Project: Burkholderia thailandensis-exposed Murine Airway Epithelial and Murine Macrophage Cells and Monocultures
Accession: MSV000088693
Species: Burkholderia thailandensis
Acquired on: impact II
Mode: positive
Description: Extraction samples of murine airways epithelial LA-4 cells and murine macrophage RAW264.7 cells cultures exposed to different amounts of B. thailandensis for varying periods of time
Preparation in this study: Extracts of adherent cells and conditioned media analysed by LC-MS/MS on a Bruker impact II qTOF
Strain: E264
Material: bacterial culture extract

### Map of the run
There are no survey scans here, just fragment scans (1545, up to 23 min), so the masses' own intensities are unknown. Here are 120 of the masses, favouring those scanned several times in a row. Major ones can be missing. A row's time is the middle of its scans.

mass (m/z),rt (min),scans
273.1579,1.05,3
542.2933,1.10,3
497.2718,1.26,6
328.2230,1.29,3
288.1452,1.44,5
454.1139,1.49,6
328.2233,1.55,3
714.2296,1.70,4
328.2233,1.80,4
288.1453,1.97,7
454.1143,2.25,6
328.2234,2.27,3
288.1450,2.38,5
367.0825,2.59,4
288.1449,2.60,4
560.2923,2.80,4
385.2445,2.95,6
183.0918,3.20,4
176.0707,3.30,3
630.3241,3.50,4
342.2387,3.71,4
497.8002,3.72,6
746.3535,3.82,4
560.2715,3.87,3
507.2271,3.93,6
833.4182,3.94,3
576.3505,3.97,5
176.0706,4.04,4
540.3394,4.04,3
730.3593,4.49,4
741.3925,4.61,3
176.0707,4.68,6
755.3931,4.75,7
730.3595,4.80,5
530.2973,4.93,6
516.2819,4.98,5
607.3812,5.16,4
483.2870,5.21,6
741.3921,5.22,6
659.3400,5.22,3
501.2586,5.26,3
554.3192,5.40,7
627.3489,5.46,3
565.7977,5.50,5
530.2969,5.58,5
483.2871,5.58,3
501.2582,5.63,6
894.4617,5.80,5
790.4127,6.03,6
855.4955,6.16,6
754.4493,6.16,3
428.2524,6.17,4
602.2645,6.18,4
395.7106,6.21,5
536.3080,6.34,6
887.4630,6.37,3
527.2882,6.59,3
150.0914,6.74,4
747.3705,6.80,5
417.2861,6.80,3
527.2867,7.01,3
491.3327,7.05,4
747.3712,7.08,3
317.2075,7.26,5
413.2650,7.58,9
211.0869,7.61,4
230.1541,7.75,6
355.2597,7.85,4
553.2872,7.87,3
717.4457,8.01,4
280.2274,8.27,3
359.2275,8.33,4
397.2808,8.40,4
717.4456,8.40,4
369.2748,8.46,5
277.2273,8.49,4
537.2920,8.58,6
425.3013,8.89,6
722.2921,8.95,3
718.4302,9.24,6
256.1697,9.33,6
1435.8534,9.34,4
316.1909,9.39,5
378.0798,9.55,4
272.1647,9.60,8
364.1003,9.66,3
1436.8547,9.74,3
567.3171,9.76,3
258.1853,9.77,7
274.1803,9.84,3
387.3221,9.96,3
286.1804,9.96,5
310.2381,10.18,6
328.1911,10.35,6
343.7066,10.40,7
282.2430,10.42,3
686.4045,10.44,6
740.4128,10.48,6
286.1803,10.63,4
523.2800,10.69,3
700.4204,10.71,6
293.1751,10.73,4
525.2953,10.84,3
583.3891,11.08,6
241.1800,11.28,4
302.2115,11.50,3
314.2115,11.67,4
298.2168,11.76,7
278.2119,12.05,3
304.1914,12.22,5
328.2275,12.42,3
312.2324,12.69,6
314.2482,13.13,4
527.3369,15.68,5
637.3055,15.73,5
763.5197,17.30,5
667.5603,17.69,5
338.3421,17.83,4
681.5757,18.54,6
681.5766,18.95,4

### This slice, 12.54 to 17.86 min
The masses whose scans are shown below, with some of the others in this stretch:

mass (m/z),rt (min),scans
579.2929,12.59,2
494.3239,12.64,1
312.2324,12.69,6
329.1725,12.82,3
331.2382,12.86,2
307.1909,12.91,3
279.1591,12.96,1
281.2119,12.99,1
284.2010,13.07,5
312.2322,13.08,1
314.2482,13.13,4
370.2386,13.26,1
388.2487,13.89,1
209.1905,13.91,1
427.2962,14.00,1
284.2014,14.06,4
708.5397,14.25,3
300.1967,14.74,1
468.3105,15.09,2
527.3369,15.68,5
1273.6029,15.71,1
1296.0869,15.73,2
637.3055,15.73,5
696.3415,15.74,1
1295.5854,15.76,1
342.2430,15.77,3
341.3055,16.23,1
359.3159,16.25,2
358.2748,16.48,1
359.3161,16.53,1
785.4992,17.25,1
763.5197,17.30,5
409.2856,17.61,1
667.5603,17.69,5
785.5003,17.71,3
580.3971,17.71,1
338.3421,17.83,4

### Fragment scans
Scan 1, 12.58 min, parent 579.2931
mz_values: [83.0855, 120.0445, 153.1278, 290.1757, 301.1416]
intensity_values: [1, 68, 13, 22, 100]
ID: Ion formula probably C32H44NaO8+.
Peak formulas, by exact mass: 153.1278 = C10H17O+; 301.1416 = C16H22NaO4+

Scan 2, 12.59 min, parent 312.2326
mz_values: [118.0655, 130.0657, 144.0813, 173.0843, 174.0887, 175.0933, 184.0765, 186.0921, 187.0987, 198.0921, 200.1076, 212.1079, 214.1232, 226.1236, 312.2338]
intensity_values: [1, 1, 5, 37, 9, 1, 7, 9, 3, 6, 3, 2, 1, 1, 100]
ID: [M+H]+ of C21H29NO; a weak lead is CCCCCCCCC=CCc1[nH]c2ccccc2c(=O)c1C or something close to it. Class: Quinolines and derivatives.
Peak formulas, by exact mass: 144.0813 = C10H10N+; 173.0843 = C11H11NO+•; 184.0765 = C12H10NO+; 186.0921 = C12H12NO+; 198.0921 = C13H12NO+; 200.1076 = C13H14NO+; 212.1079 = C14H14NO+; 312.2338 = C21H30NO+ precursor

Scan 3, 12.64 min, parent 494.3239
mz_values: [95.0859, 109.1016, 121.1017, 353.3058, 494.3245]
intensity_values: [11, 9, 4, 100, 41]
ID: Ion formula probably C24H49NO7P+. Class: Glycerophospholipids.
Peak formulas, by exact mass: 95.0859 = C7H11+; 109.1016 = C8H13+; 353.3058 = C22H41O3+; 494.3245 = C24H49NO7P+ precursor

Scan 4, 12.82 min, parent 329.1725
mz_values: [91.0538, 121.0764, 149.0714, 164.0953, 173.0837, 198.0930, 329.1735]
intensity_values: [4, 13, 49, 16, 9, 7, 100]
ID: The ion is C18H26NaO4+. Another ion of the same compound would help confirm this.

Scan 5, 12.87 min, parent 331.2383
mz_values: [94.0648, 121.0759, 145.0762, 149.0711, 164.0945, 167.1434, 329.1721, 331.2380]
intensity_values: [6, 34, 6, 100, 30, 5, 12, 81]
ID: Ion formula probably C20H31N2O2+.
Peak formulas, by exact mass: 94.0648 = C6H8N+; 121.0759 = C7H9N2+; 145.0762 = C9H9N2+; 149.0711 = C8H9N2O+; 164.0945 = C9H12N2O+•; 167.1434 = C11H19O+; 331.2380 = C20H31N2O2+ precursor

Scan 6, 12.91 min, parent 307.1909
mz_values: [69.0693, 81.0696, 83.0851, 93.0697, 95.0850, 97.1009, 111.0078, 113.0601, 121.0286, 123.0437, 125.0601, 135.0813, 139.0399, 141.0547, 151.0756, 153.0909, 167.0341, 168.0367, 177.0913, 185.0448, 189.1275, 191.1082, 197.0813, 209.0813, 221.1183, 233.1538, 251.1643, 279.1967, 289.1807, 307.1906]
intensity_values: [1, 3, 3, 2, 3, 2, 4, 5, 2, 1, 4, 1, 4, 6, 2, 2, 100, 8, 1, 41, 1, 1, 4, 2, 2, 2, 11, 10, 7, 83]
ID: Ion C18H27O4+, likely [M+H]+ of C18H26O4; structure open.
Possible structures for C18H26O4 [M+H]+ (probability): 1-(2-hydroxy-5-propanoylfuran-3-yl)-2-methyldec-2-en-1-one, CCCCCCCC=C(C)C(=O)c1cc(C(=O)CC)oc1O (20%); Iso-malleicyprol, CCCCCCCC=C(C)C(=O)c1cc(C2(O)CC2)oc1O (17%); other (63%)
Peak formulas, by exact mass: 113.0601 = C6H9O2+; 125.0601 = C7H9O2+; 141.0547 = C7H9O3+; 167.0341 = C8H7O4+; 251.1643 = C15H23O3+; 279.1967 = C17H27O3+; 289.1807 = C18H25O3+; 307.1906 = C18H27O4+ precursor

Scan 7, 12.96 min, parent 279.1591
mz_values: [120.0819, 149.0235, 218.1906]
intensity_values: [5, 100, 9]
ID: Ion C16H23O4+, likely [M+H]+ of C16H22O4; structure open. Class: Benzene and substituted derivatives.
Possible structures for C16H22O4 [M+H]+ (probability): Dibutyl phthalate, CCCCOC(=O)c1ccccc1C(=O)OCCCC (30%); Diisobutyl phthalate, CC(C)COC(=O)c1ccccc1C(=O)OCC(C)C (8%); Octyl hydrogen phthalate, CCCCCCCCOC(=O)c1ccccc1C(=O)O (6%); other (56%)
Peak formulas, by exact mass: 149.0235 = C8H5O3+

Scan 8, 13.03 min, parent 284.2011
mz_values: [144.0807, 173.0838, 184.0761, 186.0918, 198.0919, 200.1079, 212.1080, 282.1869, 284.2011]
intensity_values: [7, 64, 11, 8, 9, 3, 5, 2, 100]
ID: [M+H]+ of C19H25NO; best candidate, uncertain: 3-methyl-2-[(E)-non-2-enyl]-1H-quinolin-4-one, CCCCCCC=CCc1[nH]c2ccccc2c(=O)c1C. Class: Quinolines and derivatives.
Possible structures for C19H25NO [M+H]+ (probability): 3-methyl-2-[(E)-non-2-enyl]-1H-quinolin-4-one, CCCCCCC=CCc1[nH]c2ccccc2c(=O)c1C (61%); 2-methyl-3-[(Z)-non-2-enyl]-1H-quinolin-4-one, CCCCCCC=CCc1c(C)[nH]c2ccccc2c1=O (6%); other (33%)
Peak formulas, by exact mass: 144.0807 = C10H10N+; 173.0838 = C11H11NO+•; 184.0761 = C12H10NO+; 186.0918 = C12H12NO+; 198.0919 = C13H12NO+; 200.1079 = C13H14NO+; 212.1080 = C14H14NO+; 284.2011 = C19H26NO+ precursor

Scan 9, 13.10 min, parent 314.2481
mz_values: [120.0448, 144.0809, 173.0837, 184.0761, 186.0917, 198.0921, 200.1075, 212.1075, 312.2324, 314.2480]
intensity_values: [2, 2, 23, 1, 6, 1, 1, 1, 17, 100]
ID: [M+H]+ of C21H31NO; a weak lead is 3-methyl-2-undecyl-1H-quinolin-4-one, CCCCCCCCCCCc1[nH]c2ccccc2c(=O)c1C or something close to it. Class: Quinolines and derivatives.
Peak formulas, by exact mass: 120.0448 = C7H6NO+; 144.0809 = C10H10N+; 173.0837 = C11H11NO+•; 186.0917 = C12H12NO+; 200.1075 = C13H14NO+; 314.2480 = C21H32NO+ precursor

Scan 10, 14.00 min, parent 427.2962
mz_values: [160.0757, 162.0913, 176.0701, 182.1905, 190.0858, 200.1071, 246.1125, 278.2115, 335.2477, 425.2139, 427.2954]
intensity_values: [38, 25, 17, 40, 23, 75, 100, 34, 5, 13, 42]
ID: Tentative formulas, best first: C26H39N2O3+ 0.65. Top candidate: [M+H]+ of C26H38N2O3. Assuming C26H39N2O3+: fragments: 335.2477 C23H31N2+, 278.2115 C17H28NO2+, 246.1125 C14H16NO3+, 200.1071 C13H14NO+, 190.0858 C11H12NO2+, 182.1905 C12H24N+, 176.0701 C10H10NO2+, 162.0913 C10H12NO+, 160.0757 C10H10NO+.

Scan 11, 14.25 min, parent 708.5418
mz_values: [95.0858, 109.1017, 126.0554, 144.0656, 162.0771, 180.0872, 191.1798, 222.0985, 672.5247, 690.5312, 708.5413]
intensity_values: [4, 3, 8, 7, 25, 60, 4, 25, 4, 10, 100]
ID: [M+H]+ of C41H73NO8; best candidate, uncertain: Bacteriohopanetetrol carbapseudopentose ether, CC(CCC(O)C(O)C(O)COC1C(N)C(O)C(O)C1(O)CO)C1CCC2(C)C1CCC1(C)C2CCC2C3(C)CCCC(C)(C)C3CCC21C. Class: Prenol lipids.
Possible structures for C41H73NO8 [M+H]+ (probability): Bacteriohopanetetrol carbapseudopentose ether, CC(CCC(O)C(O)C(O)COC1C(N)C(O)C(O)C1(O)CO)C1CCC2(C)C1CCC1(C)C2CCC2C3(C)CCCC(C)(C)C3CCC21C (66%); Bacteriohopanetetrol glucosamine, CC(CCC(O)C(O)C(O)COC1OC(CO)C(O)C(O)C1N)C1CCC2(C)C1CCC1(C)C2CCC2C3(C)CCCC(C)(C)C3CCC21C (4%); other (30%)
Peak formulas, by exact mass: 95.0858 = C7H11+; 109.1017 = C8H13+; 126.0554 = C6H8NO2+; 144.0656 = C6H10NO3+; 162.0771 = C6H12NO4+; 180.0872 = C6H14NO5+; 191.1798 = C14H23+; 690.5312 = C41H72NO7+; 708.5413 = C41H74NO8+ precursor

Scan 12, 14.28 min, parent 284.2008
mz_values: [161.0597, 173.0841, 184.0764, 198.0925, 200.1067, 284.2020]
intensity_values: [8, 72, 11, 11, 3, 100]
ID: [M+H]+ of C19H25NO; a weak lead is 3-methyl-2-[(E)-non-2-enyl]-1H-quinolin-4-one, CCCCCCC=CCc1[nH]c2ccccc2c(=O)c1C or something close to it. Class: Quinolines and derivatives.
Possible structures for C19H25NO [M+H]+ (probability): 3-methyl-2-[(E)-non-2-enyl]-1H-quinolin-4-one, CCCCCCC=CCc1[nH]c2ccccc2c(=O)c1C (30%); other (70%)
Peak formulas, by exact mass: 173.0841 = C11H11NO+•; 184.0764 = C12H10NO+; 198.0925 = C13H12NO+; 200.1067 = C13H14NO+; 284.2020 = C19H26NO+ precursor

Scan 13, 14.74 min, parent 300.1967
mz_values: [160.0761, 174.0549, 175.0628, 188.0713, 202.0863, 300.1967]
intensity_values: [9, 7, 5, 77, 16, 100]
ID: Ion C19H26NO2+, likely [M+H]+ of C19H25NO2; structure open. This scan alone may not settle the call.
Possible structures for C19H25NO2 [M+H]+ (probability): 1-hydroxy-3-methyl-2-[(E)-non-2-enyl]quinolin-4-one, CCCCCCC=CCc1c(C)c(=O)c2ccccc2n1O (25%); CCCCCCC=CCc1[nH]c2ccccc2c(=O)c1OC (in silico) (3%); other (72%)
Peak formulas, by exact mass: 160.0761 = C10H10NO+; 174.0549 = C10H8NO2+; 188.0713 = C11H10NO2+; 202.0863 = C12H12NO2+; 300.1967 = C19H26NO2+ precursor

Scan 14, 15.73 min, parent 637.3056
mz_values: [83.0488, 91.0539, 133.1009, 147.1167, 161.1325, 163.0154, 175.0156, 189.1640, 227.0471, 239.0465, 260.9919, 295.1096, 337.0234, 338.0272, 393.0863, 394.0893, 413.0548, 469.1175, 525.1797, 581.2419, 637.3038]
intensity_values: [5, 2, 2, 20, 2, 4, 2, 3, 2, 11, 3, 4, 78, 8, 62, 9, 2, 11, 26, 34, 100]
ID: Ion formula probably C33H51O8P2+.
Possible structures for C33H50O8P2 [M+H]+ (probability): CC(C)(C)c1ccc(OP2(=O)OCC3(CO2)COP(=O)(Oc2ccc(C(C)(C)C)cc2C(C)(C)C)OC3)c(C(C)(C)C)c1 (47%); other (53%)
Peak formulas, by exact mass: 83.0488 = C5H7O+; 147.1167 = C11H15+; 163.0154 = C5H8O4P+; 239.0465 = C11H12O4P+; 295.1096 = C15H20O4P+; 337.0234 = C11H15O8P2+; 393.0863 = C15H23O8P2+; 469.1175 = C21H27O8P2+; 525.1797 = C25H35O8P2+; 581.2419 = C29H43O8P2+; 637.3038 = C33H51O8P2+ precursor

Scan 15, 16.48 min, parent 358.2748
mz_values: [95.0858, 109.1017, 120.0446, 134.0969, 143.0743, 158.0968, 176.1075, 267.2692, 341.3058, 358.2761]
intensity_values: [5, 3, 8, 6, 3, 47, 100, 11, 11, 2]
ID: Ion formula probably C23H36NO2+.
Peak formulas, by exact mass: 95.0858 = C7H11+; 120.0446 = C7H6NO+; 134.0969 = C9H12N+; 158.0968 = C11H12N+; 176.1075 = C11H14NO+; 358.2761 = C23H36NO2+ precursor

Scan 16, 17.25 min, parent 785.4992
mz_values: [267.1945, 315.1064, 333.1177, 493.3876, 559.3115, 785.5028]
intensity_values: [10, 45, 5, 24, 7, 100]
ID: Likely CCCCCCCCCCCC(CC(=O)O)OC(=O)CC(CCCCCCCCCCC)OC1OC(C)C(O)C(O)C1OC1OC(C)C(O)C(O)C1O or a close isomer (C40H74O13, [M+Na]+). Class: Fatty Acyls.
Peak formulas, by exact mass: 315.1064 = C12H20NaO8+; 333.1177 = C14H21O9+; 493.3876 = C28H54NaO5+; 559.3115 = C28H47O11+; 785.5028 = C40H74NaO13+ precursor

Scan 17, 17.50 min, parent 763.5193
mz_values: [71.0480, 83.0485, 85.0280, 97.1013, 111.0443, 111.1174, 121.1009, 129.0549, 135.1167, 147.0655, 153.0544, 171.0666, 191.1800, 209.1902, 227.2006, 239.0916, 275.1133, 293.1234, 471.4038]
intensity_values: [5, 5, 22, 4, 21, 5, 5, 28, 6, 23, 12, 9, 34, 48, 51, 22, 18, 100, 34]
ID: This mass peaks at the same time as that of scan 16, and the two masses fit one molecule, C40H74O13, as [M+Na]+ there and [M+H]+ here. [M+H]+ of C40H74O13; a weak lead is CCCCCCCCCCCC(CC(=O)O)OC(=O)CC(CCCCCCCCCCC)OC1OC(C)C(O)C(O)C1OC1OC(C)C(O)C(O)C1O or something close to it. Class: Fatty Acyls.
Peak formulas, by exact mass: 83.0485 = C5H7O+; 85.0280 = C4H5O2+; 97.1013 = C7H13+; 111.0443 = C6H7O2+; 111.1174 = C8H15+; 121.1009 = C9H13+; 129.0549 = C6H9O3+; 135.1167 = C10H15+; 147.0655 = C6H11O4+; 153.0544 = C8H9O3+; 191.1800 = C14H23+; 209.1902 = C14H25O+; 227.2006 = C14H27O2+; 239.0916 = C12H15O5+; 275.1133 = C12H19O7+; 293.1234 = C12H21O8+; 471.4038 = C28H55O5+

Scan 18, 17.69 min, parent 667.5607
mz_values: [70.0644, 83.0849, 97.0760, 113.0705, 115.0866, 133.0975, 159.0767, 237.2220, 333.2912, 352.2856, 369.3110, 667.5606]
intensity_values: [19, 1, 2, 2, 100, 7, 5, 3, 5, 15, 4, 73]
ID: Ion C39H75N2O6+, likely [M+H]+ of C39H74N2O6; structure open. Class: Carboxylic acids and derivatives.
Possible structures for C39H74N2O6 [M+H]+ (probability): CCCCCCC=CCCCCCCCC(O)CC(=O)OC(CCCCCCCCCCCCC)CC(=O)NC(CCCN)C(=O)O (in silico) (11%); other (89%)
Peak formulas, by exact mass: 70.0644 = C4H8N+; 115.0866 = C5H11N2O+; 133.0975 = C5H13N2O2+; 159.0767 = C6H11N2O3+; 333.2912 = C21H37N2O+; 352.2856 = C21H38NO3+; 667.5606 = C39H75N2O6+ precursor

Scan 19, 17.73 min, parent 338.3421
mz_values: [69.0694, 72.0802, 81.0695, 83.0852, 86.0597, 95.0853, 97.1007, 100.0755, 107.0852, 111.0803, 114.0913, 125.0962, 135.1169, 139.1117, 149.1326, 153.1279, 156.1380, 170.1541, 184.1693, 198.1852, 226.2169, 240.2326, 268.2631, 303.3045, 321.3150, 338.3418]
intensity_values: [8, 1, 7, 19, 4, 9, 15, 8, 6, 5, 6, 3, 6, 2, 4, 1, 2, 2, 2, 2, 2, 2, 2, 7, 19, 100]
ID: A weak lead: FA 22:1 amide, C22H43NO, [M+H]+.
Peak formulas, by exact mass: 69.0694 = C5H9+; 72.0802 = C4H10N+; 81.0695 = C6H9+; 83.0852 = C6H11+; 86.0597 = C4H8NO+; 95.0853 = C7H11+; 97.1007 = C7H13+; 100.0755 = C5H10NO+; 107.0852 = C8H11+; 111.0803 = C7H11O+; 114.0913 = C6H12NO+; 125.0962 = C8H13O+; 135.1169 = C10H15+; 139.1117 = C9H15O+; 149.1326 = C11H17+; 153.1279 = C10H17O+; 156.1380 = C9H18NO+; 170.1541 = C10H20NO+; 184.1693 = C11H22NO+; 198.1852 = C12H24NO+; 226.2169 = C14H28NO+; 240.2326 = C15H30NO+; 268.2631 = C17H34NO+; 303.3045 = C22H39+; 321.3150 = C22H41O+; 338.3418 = C22H44NO+ precursor

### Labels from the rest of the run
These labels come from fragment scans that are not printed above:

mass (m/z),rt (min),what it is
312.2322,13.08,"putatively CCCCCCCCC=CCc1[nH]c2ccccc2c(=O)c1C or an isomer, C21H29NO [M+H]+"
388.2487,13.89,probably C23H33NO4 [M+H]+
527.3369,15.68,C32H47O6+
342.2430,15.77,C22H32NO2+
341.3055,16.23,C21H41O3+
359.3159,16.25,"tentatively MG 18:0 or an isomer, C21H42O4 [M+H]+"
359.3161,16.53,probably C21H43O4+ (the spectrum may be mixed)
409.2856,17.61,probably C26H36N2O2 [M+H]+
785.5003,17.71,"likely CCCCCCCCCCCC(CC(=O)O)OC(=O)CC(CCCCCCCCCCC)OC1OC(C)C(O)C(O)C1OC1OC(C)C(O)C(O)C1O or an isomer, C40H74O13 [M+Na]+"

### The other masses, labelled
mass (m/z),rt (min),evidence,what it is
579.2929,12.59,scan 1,tentatively C32H44NaO8+
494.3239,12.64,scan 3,tentatively C24H49NO7P+
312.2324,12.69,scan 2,"tentatively CCCCCCCCC=CCc1[nH]c2ccccc2c(=O)c1C or an isomer, C21H29NO [M+H]+"
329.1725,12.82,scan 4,probably C18H26NaO4+
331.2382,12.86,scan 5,tentatively C20H31N2O2+
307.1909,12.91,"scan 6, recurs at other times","probably C18H26O4 [M+H]+ (perhaps background, or a peak's tail)"
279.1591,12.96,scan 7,probably C16H22O4 [M+H]+
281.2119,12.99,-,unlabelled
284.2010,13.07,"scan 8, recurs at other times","tentatively 3-methyl-2-[(E)-non-2-enyl]-1H-quinolin-4-one, C19H25NO [M+H]+ (perhaps background, or a peak's tail)"
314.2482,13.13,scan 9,"tentatively 3-methyl-2-undecyl-1H-quinolin-4-one or an isomer, C21H31NO [M+H]+"
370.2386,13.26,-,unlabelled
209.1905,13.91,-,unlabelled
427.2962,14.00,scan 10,unlabelled
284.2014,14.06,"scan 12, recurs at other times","tentatively 3-methyl-2-[(E)-non-2-enyl]-1H-quinolin-4-one or an isomer, C19H25NO [M+H]+ (perhaps background, or a peak's tail)"
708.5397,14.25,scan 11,"tentatively Bacteriohopanetetrol carbapseudopentose ether, C41H73NO8 [M+H]+"
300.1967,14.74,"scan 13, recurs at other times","probably C19H25NO2 [M+H]+ (perhaps background, or a peak's tail)"
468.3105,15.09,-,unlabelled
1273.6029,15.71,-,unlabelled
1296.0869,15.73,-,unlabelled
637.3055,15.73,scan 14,tentatively C33H51O8P2+
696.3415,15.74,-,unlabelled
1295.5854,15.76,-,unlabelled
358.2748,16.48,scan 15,tentatively C23H36NO2+
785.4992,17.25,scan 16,"likely CCCCCCCCCCCC(CC(=O)O)OC(=O)CC(CCCCCCCCCCC)OC1OC(C)C(O)C(O)C1OC1OC(C)C(O)C(O)C1O or an isomer, C40H74O13 [M+Na]+"
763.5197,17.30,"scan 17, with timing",probably [M+H]+ of the molecule that gives 785.4992 (C40H74O13)
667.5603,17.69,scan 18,probably C39H74N2O6 [M+H]+
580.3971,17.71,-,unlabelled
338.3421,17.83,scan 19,"tentatively FA 22:1 amide, C22H43NO [M+H]+, usually a lab contaminant"

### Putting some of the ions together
- At 17.25 min, 2 masses probably come from one molecule, likely CCCCCCCCCCCC(CC(=O)O)OC(=O)CC(CCCCCCCCCCC)OC1OC(C)C(O)C(O)C1OC1OC(C)C(O)C(O)C1O or an isomer (C40H74O13): 785.4992 [M+Na]+ and 763.5197 [M+H]+.